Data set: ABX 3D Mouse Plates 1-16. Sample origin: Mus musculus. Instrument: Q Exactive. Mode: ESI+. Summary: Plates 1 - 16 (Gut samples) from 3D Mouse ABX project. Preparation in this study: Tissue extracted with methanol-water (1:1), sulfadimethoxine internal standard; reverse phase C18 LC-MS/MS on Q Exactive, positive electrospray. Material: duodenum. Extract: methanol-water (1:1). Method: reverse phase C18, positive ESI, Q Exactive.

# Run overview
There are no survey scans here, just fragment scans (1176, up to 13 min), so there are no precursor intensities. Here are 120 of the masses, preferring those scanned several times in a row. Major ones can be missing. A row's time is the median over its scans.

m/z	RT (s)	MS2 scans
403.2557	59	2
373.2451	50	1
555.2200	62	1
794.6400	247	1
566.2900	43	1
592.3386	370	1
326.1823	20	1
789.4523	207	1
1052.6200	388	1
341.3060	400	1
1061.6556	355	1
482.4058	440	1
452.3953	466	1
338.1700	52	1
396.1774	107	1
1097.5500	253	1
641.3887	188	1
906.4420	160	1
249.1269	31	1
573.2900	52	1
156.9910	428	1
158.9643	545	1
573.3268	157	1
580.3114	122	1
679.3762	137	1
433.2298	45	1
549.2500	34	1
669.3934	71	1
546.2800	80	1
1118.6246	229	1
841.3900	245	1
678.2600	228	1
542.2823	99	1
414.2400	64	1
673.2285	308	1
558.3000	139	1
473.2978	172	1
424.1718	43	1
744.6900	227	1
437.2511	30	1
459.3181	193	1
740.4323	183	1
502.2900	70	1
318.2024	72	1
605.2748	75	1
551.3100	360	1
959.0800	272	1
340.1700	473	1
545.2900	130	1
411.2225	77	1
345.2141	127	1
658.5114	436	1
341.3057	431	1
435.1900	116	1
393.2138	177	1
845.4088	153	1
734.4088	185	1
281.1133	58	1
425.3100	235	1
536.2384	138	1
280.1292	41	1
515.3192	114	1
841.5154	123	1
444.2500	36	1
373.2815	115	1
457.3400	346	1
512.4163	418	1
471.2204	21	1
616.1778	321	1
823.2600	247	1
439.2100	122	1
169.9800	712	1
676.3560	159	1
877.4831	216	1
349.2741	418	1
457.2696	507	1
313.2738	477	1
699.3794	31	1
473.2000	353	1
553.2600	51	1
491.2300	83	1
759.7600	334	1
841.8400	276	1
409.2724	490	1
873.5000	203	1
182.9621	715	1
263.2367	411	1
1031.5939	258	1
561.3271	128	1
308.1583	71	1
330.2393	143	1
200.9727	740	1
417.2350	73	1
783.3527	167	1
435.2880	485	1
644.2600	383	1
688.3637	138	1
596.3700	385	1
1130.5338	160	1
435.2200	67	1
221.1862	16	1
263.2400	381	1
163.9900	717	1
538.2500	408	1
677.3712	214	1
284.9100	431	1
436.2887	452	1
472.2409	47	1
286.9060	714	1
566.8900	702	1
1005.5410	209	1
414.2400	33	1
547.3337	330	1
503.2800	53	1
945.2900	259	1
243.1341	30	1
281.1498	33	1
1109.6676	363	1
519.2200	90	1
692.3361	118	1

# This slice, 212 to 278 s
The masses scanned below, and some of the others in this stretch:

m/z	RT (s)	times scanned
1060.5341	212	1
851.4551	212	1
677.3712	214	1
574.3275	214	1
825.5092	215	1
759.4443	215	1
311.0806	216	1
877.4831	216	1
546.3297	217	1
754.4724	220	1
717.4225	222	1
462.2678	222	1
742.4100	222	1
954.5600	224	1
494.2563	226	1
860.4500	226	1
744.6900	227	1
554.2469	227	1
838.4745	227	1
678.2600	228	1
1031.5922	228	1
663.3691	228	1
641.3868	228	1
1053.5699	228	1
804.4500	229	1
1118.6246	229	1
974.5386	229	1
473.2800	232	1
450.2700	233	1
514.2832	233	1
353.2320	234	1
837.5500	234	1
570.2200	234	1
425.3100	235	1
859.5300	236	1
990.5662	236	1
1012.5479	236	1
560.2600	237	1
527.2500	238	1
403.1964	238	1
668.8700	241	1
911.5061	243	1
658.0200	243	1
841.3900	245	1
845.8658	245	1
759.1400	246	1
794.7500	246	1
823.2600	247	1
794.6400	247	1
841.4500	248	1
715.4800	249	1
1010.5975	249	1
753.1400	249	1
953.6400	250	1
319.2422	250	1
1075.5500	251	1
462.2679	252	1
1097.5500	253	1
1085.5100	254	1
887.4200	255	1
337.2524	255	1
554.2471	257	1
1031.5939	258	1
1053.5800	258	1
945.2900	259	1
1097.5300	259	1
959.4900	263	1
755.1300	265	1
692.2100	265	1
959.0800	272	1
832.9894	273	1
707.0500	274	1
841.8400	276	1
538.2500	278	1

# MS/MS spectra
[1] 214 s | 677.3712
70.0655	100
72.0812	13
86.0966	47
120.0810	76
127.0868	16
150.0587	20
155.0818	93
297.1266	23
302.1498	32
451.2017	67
Best ion formula, uncertain: C33H53N6O7S+.
Peaks: m/z 451.2017 C21H31N4O5S+; m/z 155.0818 C7H11N2O2+; m/z 150.0587 C5H12NO2S+; m/z 127.0868 C6H11N2O+; m/z 120.0810 C8H10N+; m/z 86.0966 C5H12N+; m/z 72.0812 C4H10N+; m/z 70.0655 C4H8N+

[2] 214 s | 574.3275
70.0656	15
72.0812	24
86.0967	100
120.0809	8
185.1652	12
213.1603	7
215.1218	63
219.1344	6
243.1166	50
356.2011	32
Best ion formula, uncertain: C26H48N5O7S+.
Peaks: m/z 356.2011 C17H30N3O3S+; m/z 219.1344 C9H19N2O4+; m/z 215.1218 C10H19N2OS+; m/z 213.1603 C11H21N2O2+; m/z 185.1652 C10H21N2O+; m/z 120.0809 C8H10N+; m/z 86.0967 C5H12N+; m/z 72.0812 C4H10N+; m/z 70.0656 C4H8N+

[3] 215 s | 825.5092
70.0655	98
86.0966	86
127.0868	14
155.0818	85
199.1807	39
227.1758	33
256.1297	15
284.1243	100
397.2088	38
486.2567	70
Best ion formula, uncertain: C39H69N8O11+.
Peaks: m/z 486.2567 C21H36N5O8+; m/z 284.1243 C12H18N3O5+; m/z 256.1297 C11H18N3O4+; m/z 227.1758 C12H23N2O2+; m/z 199.1807 C11H23N2O+; m/z 155.0818 C7H11N2O2+; m/z 127.0868 C6H11N2O+; m/z 86.0966 C5H12N+; m/z 70.0655 C4H8N+

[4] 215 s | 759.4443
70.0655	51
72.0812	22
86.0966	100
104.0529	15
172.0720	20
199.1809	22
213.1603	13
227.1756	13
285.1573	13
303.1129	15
Small ions: 172.0720 C6H10N3O3+, 86.0966 C5H12N+, 72.0812 C4H10N+, 70.0655 C4H8N+. Often a marker: 86.0966 (leucine or isoleucine immonium), 70.0655 (proline immonium); isomers are possible.

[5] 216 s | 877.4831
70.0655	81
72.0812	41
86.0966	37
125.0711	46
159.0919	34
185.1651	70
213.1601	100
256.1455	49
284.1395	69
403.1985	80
Likely Spinorphin, CC(C)CC(N)C(=O)NC(C(=O)NC(C(=O)NC(Cc1ccc(O)cc1)C(=O)N1CCCC1C(=O)NC(Cc1c[nH]c2ccccc12)C(=O)NC(C(=O)O)C(C)O)C(C)C)C(C)C or a close isomer (C45H64N8O10, [M+H]+).
Peaks: m/z 284.1395 C16H18N3O2+; m/z 256.1455 C15H18N3O+; m/z 213.1601 C11H21N2O2+; m/z 185.1651 C10H21N2O+; m/z 159.0919 C10H11N2+; m/z 125.0711 C6H9N2O+; m/z 86.0966 C5H12N+; m/z 72.0812 C4H10N+; m/z 70.0655 C4H8N+

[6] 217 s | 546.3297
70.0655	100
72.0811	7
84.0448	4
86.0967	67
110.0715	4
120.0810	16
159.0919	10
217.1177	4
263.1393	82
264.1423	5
Best ion formula, uncertain: C28H44N5O6+. Class: Polypeptides.
Peaks: m/z 263.1393 C14H19N2O3+; m/z 159.0919 C10H11N2+; m/z 120.0810 C8H10N+; m/z 86.0967 C5H12N+; m/z 72.0811 C4H10N+; m/z 70.0655 C4H8N+

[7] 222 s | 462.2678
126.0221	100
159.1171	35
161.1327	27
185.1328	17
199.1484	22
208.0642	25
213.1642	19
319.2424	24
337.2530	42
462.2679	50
Best ion formula, uncertain: C26H40NO4S+.
Peaks: m/z 462.2679 precursor; m/z 337.2530 C24H33O+; m/z 319.2424 C24H31+; m/z 213.1642 C16H21+; m/z 208.0642 C7H14NO4S+; m/z 199.1484 C15H19+; m/z 185.1328 C14H17+; m/z 161.1327 C12H17+; m/z 159.1171 C12H15+; m/z 126.0221 C2H8NO3S+

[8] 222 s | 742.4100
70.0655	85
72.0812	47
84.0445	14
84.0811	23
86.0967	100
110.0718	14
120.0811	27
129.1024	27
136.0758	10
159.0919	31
Small ions: 159.0919 C10H11N2+, 136.0758 C8H10NO+, 120.0811 C8H10N+, 110.0718 C5H8N3+, 86.0967 C5H12N+, 84.0811 C5H10N+, 84.0445 C4H6NO+, 72.0812 C4H10N+, 70.0655 C4H8N+. Often a marker: 159.0919 (tryptophan immonium), 120.0811 (phenylalanine immonium), 86.0967 (leucine or isoleucine immonium); isomers are possible.

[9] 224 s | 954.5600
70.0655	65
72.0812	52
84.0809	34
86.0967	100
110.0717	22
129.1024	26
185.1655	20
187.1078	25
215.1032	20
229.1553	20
Small ions: 110.0717 C5H8N3+, 86.0967 C5H12N+, 84.0809 C5H10N+, 72.0812 C4H10N+, 70.0655 C4H8N+. Often a marker: 110.0717 (histidine immonium), 86.0967 (leucine or isoleucine immonium), 84.0809 (lysine or pipecolate immonium); isomers are possible.

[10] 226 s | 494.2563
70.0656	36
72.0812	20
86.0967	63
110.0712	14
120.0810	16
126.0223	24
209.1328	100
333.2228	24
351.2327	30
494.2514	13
Best ion formula, uncertain: C26H40NO6S+. Class: Steroids and steroid derivatives.
Peaks: m/z 351.2327 C24H31O2+; m/z 333.2228 C24H29O+; m/z 209.1328 C16H17+; m/z 126.0223 C2H8NO3S+; m/z 120.0810 C8H10N+; m/z 86.0967 C5H12N+; m/z 72.0812 C4H10N+; m/z 70.0656 C4H8N+

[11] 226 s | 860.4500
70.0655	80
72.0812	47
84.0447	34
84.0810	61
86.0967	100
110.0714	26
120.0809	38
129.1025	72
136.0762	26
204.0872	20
Best ion formula, uncertain: C43H63N7NaO10+. This ion alone may not settle the call.
Peaks: m/z 204.0872 C8H14NO5+; m/z 136.0762 C8H10NO+; m/z 120.0809 C8H10N+; m/z 110.0714 C5H8N3+; m/z 86.0967 C5H12N+; m/z 84.0810 C5H10N+; m/z 84.0447 C4H6NO+; m/z 72.0812 C4H10N+; m/z 70.0655 C4H8N+

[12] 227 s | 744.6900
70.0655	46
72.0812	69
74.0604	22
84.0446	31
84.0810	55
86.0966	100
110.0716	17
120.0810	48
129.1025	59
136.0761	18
Small ions: 136.0761 C8H10NO+, 120.0810 C8H10N+, 110.0716 C5H8N3+, 86.0966 C5H12N+, 84.0810 C5H10N+, 84.0446 C4H6NO+, 74.0604 C3H8NO+, 72.0812 C4H10N+, 70.0655 C4H8N+. Often a marker: 136.0761 (tyrosine immonium), 120.0810 (phenylalanine immonium), 110.0716 (histidine immonium); isomers are possible.

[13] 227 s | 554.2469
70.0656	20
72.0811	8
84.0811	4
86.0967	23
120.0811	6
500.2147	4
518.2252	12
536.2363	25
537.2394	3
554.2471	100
Losses from the precursor: H2O to 536.2363, 2 H2O to 518.2252, 3 H2O to 500.2147. Small ions: 120.0811 C8H10N+, 86.0967 C5H12N+, 84.0811 C5H10N+, 72.0811 C4H10N+, 70.0656 C4H8N+. Often a marker: 120.0811 (phenylalanine immonium), 86.0967 (leucine or isoleucine immonium), 84.0811 (lysine or pipecolate immonium); isomers are possible. Candidate ion formulas, none certain: C27H37N3NaO8+ 0.20.

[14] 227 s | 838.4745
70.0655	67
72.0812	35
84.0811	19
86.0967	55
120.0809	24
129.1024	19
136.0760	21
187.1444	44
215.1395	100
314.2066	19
Ion C43H64N7O10+, likely [M+H]+ of C43H63N7O10; structure open.
Peaks: m/z 314.2066 C13H26N6O3+•; m/z 215.1395 C10H19N2O3+; m/z 187.1444 C9H19N2O2+; m/z 136.0760 C8H10NO+; m/z 120.0809 C8H10N+; m/z 86.0967 C5H12N+; m/z 84.0811 C5H10N+; m/z 72.0812 C4H10N+; m/z 70.0655 C4H8N+

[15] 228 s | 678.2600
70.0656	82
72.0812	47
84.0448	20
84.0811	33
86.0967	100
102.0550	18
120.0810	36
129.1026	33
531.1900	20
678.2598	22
Ion C32H41N5NaO8S+, likely [M+Na]+ of C32H41N5O8S; structure open. This ion alone may not settle the call.
Peaks: m/z 678.2598 precursor; m/z 120.0810 C8H10N+; m/z 102.0550 C4H8NO2+; m/z 86.0967 C5H12N+; m/z 84.0811 C5H10N+; m/z 84.0448 C4H6NO+; m/z 72.0812 C4H10N+; m/z 70.0656 C4H8N+

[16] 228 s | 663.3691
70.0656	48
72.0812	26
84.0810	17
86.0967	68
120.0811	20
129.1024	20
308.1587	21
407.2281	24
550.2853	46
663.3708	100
Ion C30H52N6NaO9+, likely [M+Na]+ of C30H52N6O9; structure open. This ion alone may not settle the call.
Peaks: m/z 663.3708 precursor; m/z 550.2853 C24H41N5NaO8+; m/z 308.1587 C13H23N3NaO4+; m/z 120.0811 C8H10N+; m/z 86.0967 C5H12N+; m/z 84.0810 C5H10N+; m/z 72.0812 C4H10N+; m/z 70.0656 C4H8N+

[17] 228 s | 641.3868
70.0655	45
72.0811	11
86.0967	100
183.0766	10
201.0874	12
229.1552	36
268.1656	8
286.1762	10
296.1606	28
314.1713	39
Elutes with scan 16, and together they fit one molecule, C30H52N6O9, as [M+Na]+ there and [M+H]+ here. So this ion is probably C30H53N6O9+.
Peaks: m/z 314.1713 C14H24N3O5+; m/z 296.1606 C14H22N3O4+; m/z 286.1762 C13H24N3O4+; m/z 268.1656 C13H22N3O3+; m/z 229.1552 C11H21N2O3+; m/z 201.0874 C8H13N2O4+; m/z 183.0766 C8H11N2O3+; m/z 86.0967 C5H12N+; m/z 72.0811 C4H10N+; m/z 70.0655 C4H8N+

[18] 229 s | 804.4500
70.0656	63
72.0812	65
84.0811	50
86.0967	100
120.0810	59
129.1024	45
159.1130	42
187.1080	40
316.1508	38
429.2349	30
Small ions: 159.1130 C7H15N2O2+, 120.0810 C8H10N+, 86.0967 C5H12N+, 84.0811 C5H10N+, 72.0812 C4H10N+, 70.0656 C4H8N+. Often a marker: 120.0810 (phenylalanine immonium), 86.0967 (leucine or isoleucine immonium), 84.0811 (lysine or pipecolate immonium); isomers are possible.

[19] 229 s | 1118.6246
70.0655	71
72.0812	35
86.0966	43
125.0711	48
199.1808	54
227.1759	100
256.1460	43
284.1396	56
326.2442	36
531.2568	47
Best ion formula, uncertain: C56H84N11O13+.
Peaks: m/z 326.2442 C17H32N3O3+; m/z 284.1396 C16H18N3O2+; m/z 227.1759 C12H23N2O2+; m/z 199.1808 C11H23N2O+; m/z 125.0711 C6H9N2O+; m/z 86.0966 C5H12N+; m/z 72.0812 C4H10N+; m/z 70.0655 C4H8N+

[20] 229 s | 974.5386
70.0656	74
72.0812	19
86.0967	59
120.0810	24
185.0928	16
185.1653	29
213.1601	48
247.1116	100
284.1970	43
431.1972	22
Small ions: 120.0810 C8H10N+, 86.0967 C5H12N+, 72.0812 C4H10N+, 70.0656 C4H8N+. Often a marker: 120.0810 (phenylalanine immonium), 86.0967 (leucine or isoleucine immonium), 70.0656 (proline immonium); isomers are possible.

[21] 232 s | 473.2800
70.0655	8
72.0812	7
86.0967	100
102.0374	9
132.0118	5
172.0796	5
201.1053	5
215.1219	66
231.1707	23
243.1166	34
Small ions: 86.0967 C5H12N+, 72.0812 C4H10N+, 70.0655 C4H8N+. Often a marker: 86.0967 (leucine or isoleucine immonium); isomers are possible. Candidate ion formulas, none certain: C22H41N4O5S+ 0.21.

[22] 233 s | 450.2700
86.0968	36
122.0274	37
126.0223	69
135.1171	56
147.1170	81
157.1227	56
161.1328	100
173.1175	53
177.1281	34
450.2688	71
Tentatively CC(CC(=O)NCCS(=O)(=O)O)C1CCC2C3C(O)CC4CC(O)CCC4(C)C3CCC12C or a related isomer (C25H43NO6S, [M+H-2H2O]+).
Peaks: m/z 450.2688 precursor; m/z 177.1281 C12H17O+; m/z 173.1175 C9H17O3+; m/z 161.1328 C12H17+; m/z 157.1227 C9H17O2+; m/z 147.1170 C11H15+; m/z 135.1171 C10H15+; m/z 126.0223 C2H8NO3S+; m/z 122.0274 C3H8NO2S+; m/z 86.0968 C5H12N+

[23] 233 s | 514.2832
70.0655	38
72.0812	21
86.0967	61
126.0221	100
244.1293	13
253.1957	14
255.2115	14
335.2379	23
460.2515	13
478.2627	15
Ion C26H44NO7S+, likely [M+H]+ of C26H43NO7S; structure open. Class: Steroids and steroid derivatives.
Peaks: m/z 478.2627 C26H40NO5S+ loss of 2 H2O; m/z 460.2515 C26H38NO4S+ loss of 3 H2O; m/z 335.2379 C24H31O+; m/z 255.2115 C19H27+; m/z 253.1957 C19H25+; m/z 244.1293 C16H20S+•; m/z 126.0221 C2H8NO3S+; m/z 86.0967 C5H12N+; m/z 72.0812 C4H10N+; m/z 70.0655 C4H8N+
Chance of each structure for C26H43NO7S [M+H]+: 7-oxo-taurodeoxycholate, CC(CCC(=O)NCCS(=O)(=O)O)C1CCC2C3C(=O)CC4CC(O)CCC4(C)C3CC(O)C12C: 0.18; CC(CCC(=O)NCCS(=O)(=O)O)C1CCC2C3C(=O)C(O)C4CC(O)CCC4(C)C3CCC12C (in silico): 0.04; CC(CCC(=O)NCCS(=O)(=O)O)C1CC(O)C2=C3CCC4CC(O)CCC4(C)C3CC(O)C21C (in silico): 0.03; none of these: 0.75

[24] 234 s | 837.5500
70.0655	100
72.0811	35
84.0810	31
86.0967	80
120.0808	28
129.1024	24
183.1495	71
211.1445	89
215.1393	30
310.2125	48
Best ion formula, uncertain: C41H73N8O10+.
Peaks: m/z 310.2125 C16H28N3O3+; m/z 215.1393 C10H19N2O3+; m/z 211.1445 C11H19N2O2+; m/z 183.1495 C10H19N2O+; m/z 120.0808 C8H10N+; m/z 86.0967 C5H12N+; m/z 84.0810 C5H10N+; m/z 72.0811 C4H10N+; m/z 70.0655 C4H8N+

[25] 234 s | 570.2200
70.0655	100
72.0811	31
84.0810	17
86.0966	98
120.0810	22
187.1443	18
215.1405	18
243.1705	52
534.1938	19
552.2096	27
Losses from the precursor: H2O to 552.2096. Small ions: 120.0810 C8H10N+, 86.0966 C5H12N+, 84.0810 C5H10N+, 72.0811 C4H10N+, 70.0655 C4H8N+. Often a marker: 120.0810 (phenylalanine immonium), 84.0810 (lysine or pipecolate immonium), 70.0655 (proline immonium); isomers are possible.

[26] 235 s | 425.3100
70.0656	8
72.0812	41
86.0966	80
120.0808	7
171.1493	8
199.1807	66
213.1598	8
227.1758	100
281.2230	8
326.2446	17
Best ion formula, uncertain: C22H41N4O4+.
Peaks: m/z 326.2446 C17H32N3O3+ loss of C5H9NO; m/z 281.2230 C16H29N2O2+; m/z 227.1758 C12H23N2O2+; m/z 213.1598 C11H21N2O2+; m/z 199.1807 C11H23N2O+; m/z 171.1493 C9H19N2O+; m/z 120.0808 C8H10N+; m/z 86.0966 C5H12N+; m/z 72.0812 C4H10N+; m/z 70.0656 C4H8N+

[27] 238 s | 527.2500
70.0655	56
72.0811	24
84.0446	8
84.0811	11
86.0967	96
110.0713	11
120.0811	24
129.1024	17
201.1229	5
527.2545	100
Small ions: 120.0811 C8H10N+, 110.0713 C5H8N3+, 86.0967 C5H12N+, 84.0811 C5H10N+, 84.0446 C4H6NO+, 72.0811 C4H10N+, 70.0655 C4H8N+. Often a marker: 120.0811 (phenylalanine immonium), 86.0967 (leucine or isoleucine immonium), 70.0655 (proline immonium); isomers are possible. Candidate ion formulas, none certain: C27H35N4O7+ 0.08.

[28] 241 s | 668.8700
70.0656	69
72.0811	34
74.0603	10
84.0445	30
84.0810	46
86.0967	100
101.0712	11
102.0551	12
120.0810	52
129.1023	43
Small ions: 120.0810 C8H10N+, 102.0551 C4H8NO2+, 101.0712 C4H9N2O+, 86.0967 C5H12N+, 84.0810 C5H10N+, 84.0445 C4H6NO+, 74.0603 C3H8NO+, 72.0811 C4H10N+, 70.0656 C4H8N+. Often a marker: 120.0810 (phenylalanine immonium), 86.0967 (leucine or isoleucine immonium), 84.0810 (lysine or pipecolate immonium); isomers are possible.

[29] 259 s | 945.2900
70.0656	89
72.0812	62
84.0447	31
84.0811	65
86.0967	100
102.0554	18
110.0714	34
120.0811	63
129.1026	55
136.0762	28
Small ions: 136.0762 C8H10NO+, 120.0811 C8H10N+, 110.0714 C5H8N3+, 102.0554 C4H8NO2+, 86.0967 C5H12N+, 84.0811 C5H10N+, 84.0447 C4H6NO+, 72.0812 C4H10N+, 70.0656 C4H8N+. Often a marker: 136.0762 (tyrosine immonium), 120.0811 (phenylalanine immonium), 110.0714 (histidine immonium); isomers are possible.

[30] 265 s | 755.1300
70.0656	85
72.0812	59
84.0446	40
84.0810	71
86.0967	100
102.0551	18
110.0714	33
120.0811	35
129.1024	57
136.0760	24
Small ions: 136.0760 C8H10NO+, 120.0811 C8H10N+, 110.0714 C5H8N3+, 102.0551 C4H8NO2+, 86.0967 C5H12N+, 84.0810 C5H10N+, 84.0446 C4H6NO+, 72.0812 C4H10N+, 70.0656 C4H8N+. Often a marker: 136.0760 (tyrosine immonium), 120.0811 (phenylalanine immonium), 110.0714 (histidine immonium); isomers are possible.

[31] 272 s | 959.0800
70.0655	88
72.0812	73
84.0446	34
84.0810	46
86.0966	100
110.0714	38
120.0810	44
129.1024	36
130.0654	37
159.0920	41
Small ions: 159.0920 C10H11N2+, 130.0654 C9H8N+, 120.0810 C8H10N+, 110.0714 C5H8N3+, 86.0966 C5H12N+, 84.0810 C5H10N+, 84.0446 C4H6NO+, 72.0812 C4H10N+, 70.0655 C4H8N+. Often a marker: 159.0920 (tryptophan immonium), 130.0654 (indole methylene), 120.0810 (phenylalanine immonium); isomers are possible.

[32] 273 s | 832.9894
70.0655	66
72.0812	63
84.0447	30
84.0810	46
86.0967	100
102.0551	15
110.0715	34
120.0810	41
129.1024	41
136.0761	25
Small ions: 136.0761 C8H10NO+, 120.0810 C8H10N+, 110.0715 C5H8N3+, 102.0551 C4H8NO2+, 86.0967 C5H12N+, 84.0810 C5H10N+, 84.0447 C4H6NO+, 72.0812 C4H10N+, 70.0655 C4H8N+. Often a marker: 136.0761 (tyrosine immonium), 120.0810 (phenylalanine immonium), 110.0715 (histidine immonium); isomers are possible.

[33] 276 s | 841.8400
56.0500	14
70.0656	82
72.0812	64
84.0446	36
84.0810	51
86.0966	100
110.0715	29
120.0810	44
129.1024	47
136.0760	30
Small ions: 136.0760 C8H10NO+, 120.0810 C8H10N+, 110.0715 C5H8N3+, 86.0966 C5H12N+, 84.0810 C5H10N+, 84.0446 C4H6NO+, 72.0812 C4H10N+, 70.0656 C4H8N+, 56.0500 C3H6N+. Often a marker: 136.0760 (tyrosine immonium), 120.0810 (phenylalanine immonium), 110.0715 (histidine immonium); isomers are possible.

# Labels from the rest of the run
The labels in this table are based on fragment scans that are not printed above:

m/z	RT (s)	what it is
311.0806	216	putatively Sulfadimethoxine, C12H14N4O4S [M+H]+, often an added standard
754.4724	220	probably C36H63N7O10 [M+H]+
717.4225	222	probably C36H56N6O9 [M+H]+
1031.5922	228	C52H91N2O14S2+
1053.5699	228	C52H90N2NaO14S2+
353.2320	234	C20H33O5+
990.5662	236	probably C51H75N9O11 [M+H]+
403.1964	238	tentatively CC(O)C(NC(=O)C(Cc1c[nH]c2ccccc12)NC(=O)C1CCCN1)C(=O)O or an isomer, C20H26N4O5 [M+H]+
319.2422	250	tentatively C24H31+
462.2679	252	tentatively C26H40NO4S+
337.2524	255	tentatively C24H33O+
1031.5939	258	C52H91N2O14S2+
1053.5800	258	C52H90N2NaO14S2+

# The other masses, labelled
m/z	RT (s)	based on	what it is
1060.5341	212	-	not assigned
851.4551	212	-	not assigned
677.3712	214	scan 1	tentatively C33H53N6O7S+
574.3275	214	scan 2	tentatively C26H48N5O7S+
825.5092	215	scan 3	tentatively C39H69N8O11+
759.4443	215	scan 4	not assigned
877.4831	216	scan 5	likely Spinorphin or an isomer, C45H64N8O10 [M+H]+
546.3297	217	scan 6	tentatively C28H44N5O6+
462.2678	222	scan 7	tentatively C26H40NO4S+
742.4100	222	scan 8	not assigned
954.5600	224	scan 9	not assigned
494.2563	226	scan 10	tentatively C26H40NO6S+
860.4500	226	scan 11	tentatively C43H63N7NaO10+
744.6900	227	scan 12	not assigned
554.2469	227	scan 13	not assigned
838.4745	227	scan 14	probably C43H63N7O10 [M+H]+
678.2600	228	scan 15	probably C32H41N5O8S [M+Na]+
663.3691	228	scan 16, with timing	probably [M+Na]+ of the molecule that gives 641.3868 (C30H52N6O9)
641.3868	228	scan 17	probably C30H52N6O9 [M+H]+
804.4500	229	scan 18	not assigned
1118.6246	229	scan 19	tentatively C56H84N11O13+
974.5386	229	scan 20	not assigned
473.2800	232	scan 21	not assigned
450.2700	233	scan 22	tentatively CC(CC(=O)NCCS(=O)(=O)O)C1CCC2C3C(O)CC4CC(O)CCC4(C)C3CCC12C or an isomer, C25H43NO6S [M+H-2H2O]+
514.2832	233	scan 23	probably C26H43NO7S [M+H]+
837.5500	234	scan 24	tentatively C41H73N8O10+
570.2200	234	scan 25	not assigned
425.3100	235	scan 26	tentatively C22H41N4O4+
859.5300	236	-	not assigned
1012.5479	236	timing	probably [M+Na]+ of the molecule that gives 990.5662 (C51H75N9O11)
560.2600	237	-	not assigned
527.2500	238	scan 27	not assigned
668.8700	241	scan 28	not assigned
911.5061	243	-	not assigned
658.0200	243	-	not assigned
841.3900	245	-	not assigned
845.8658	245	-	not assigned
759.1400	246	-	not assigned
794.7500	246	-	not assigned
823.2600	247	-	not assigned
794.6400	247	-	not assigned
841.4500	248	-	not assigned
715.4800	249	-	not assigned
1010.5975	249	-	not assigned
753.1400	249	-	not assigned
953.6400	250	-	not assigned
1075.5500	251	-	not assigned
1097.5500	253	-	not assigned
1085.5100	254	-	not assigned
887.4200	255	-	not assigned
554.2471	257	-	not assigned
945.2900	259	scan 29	not assigned
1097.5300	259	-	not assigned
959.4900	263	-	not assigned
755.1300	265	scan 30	not assigned
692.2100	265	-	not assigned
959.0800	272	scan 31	not assigned
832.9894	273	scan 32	not assigned
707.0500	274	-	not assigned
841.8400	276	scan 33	not assigned
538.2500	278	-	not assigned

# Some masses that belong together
- At 228 s, 2 masses probably come from one molecule, C30H52N6O9: 641.3868 [M+H]+ and 663.3691 [M+Na]+.
- At 236 s, 2 masses probably come from one molecule, C51H75N9O11: 990.5662 [M+H]+ and 1012.5479 [M+Na]+.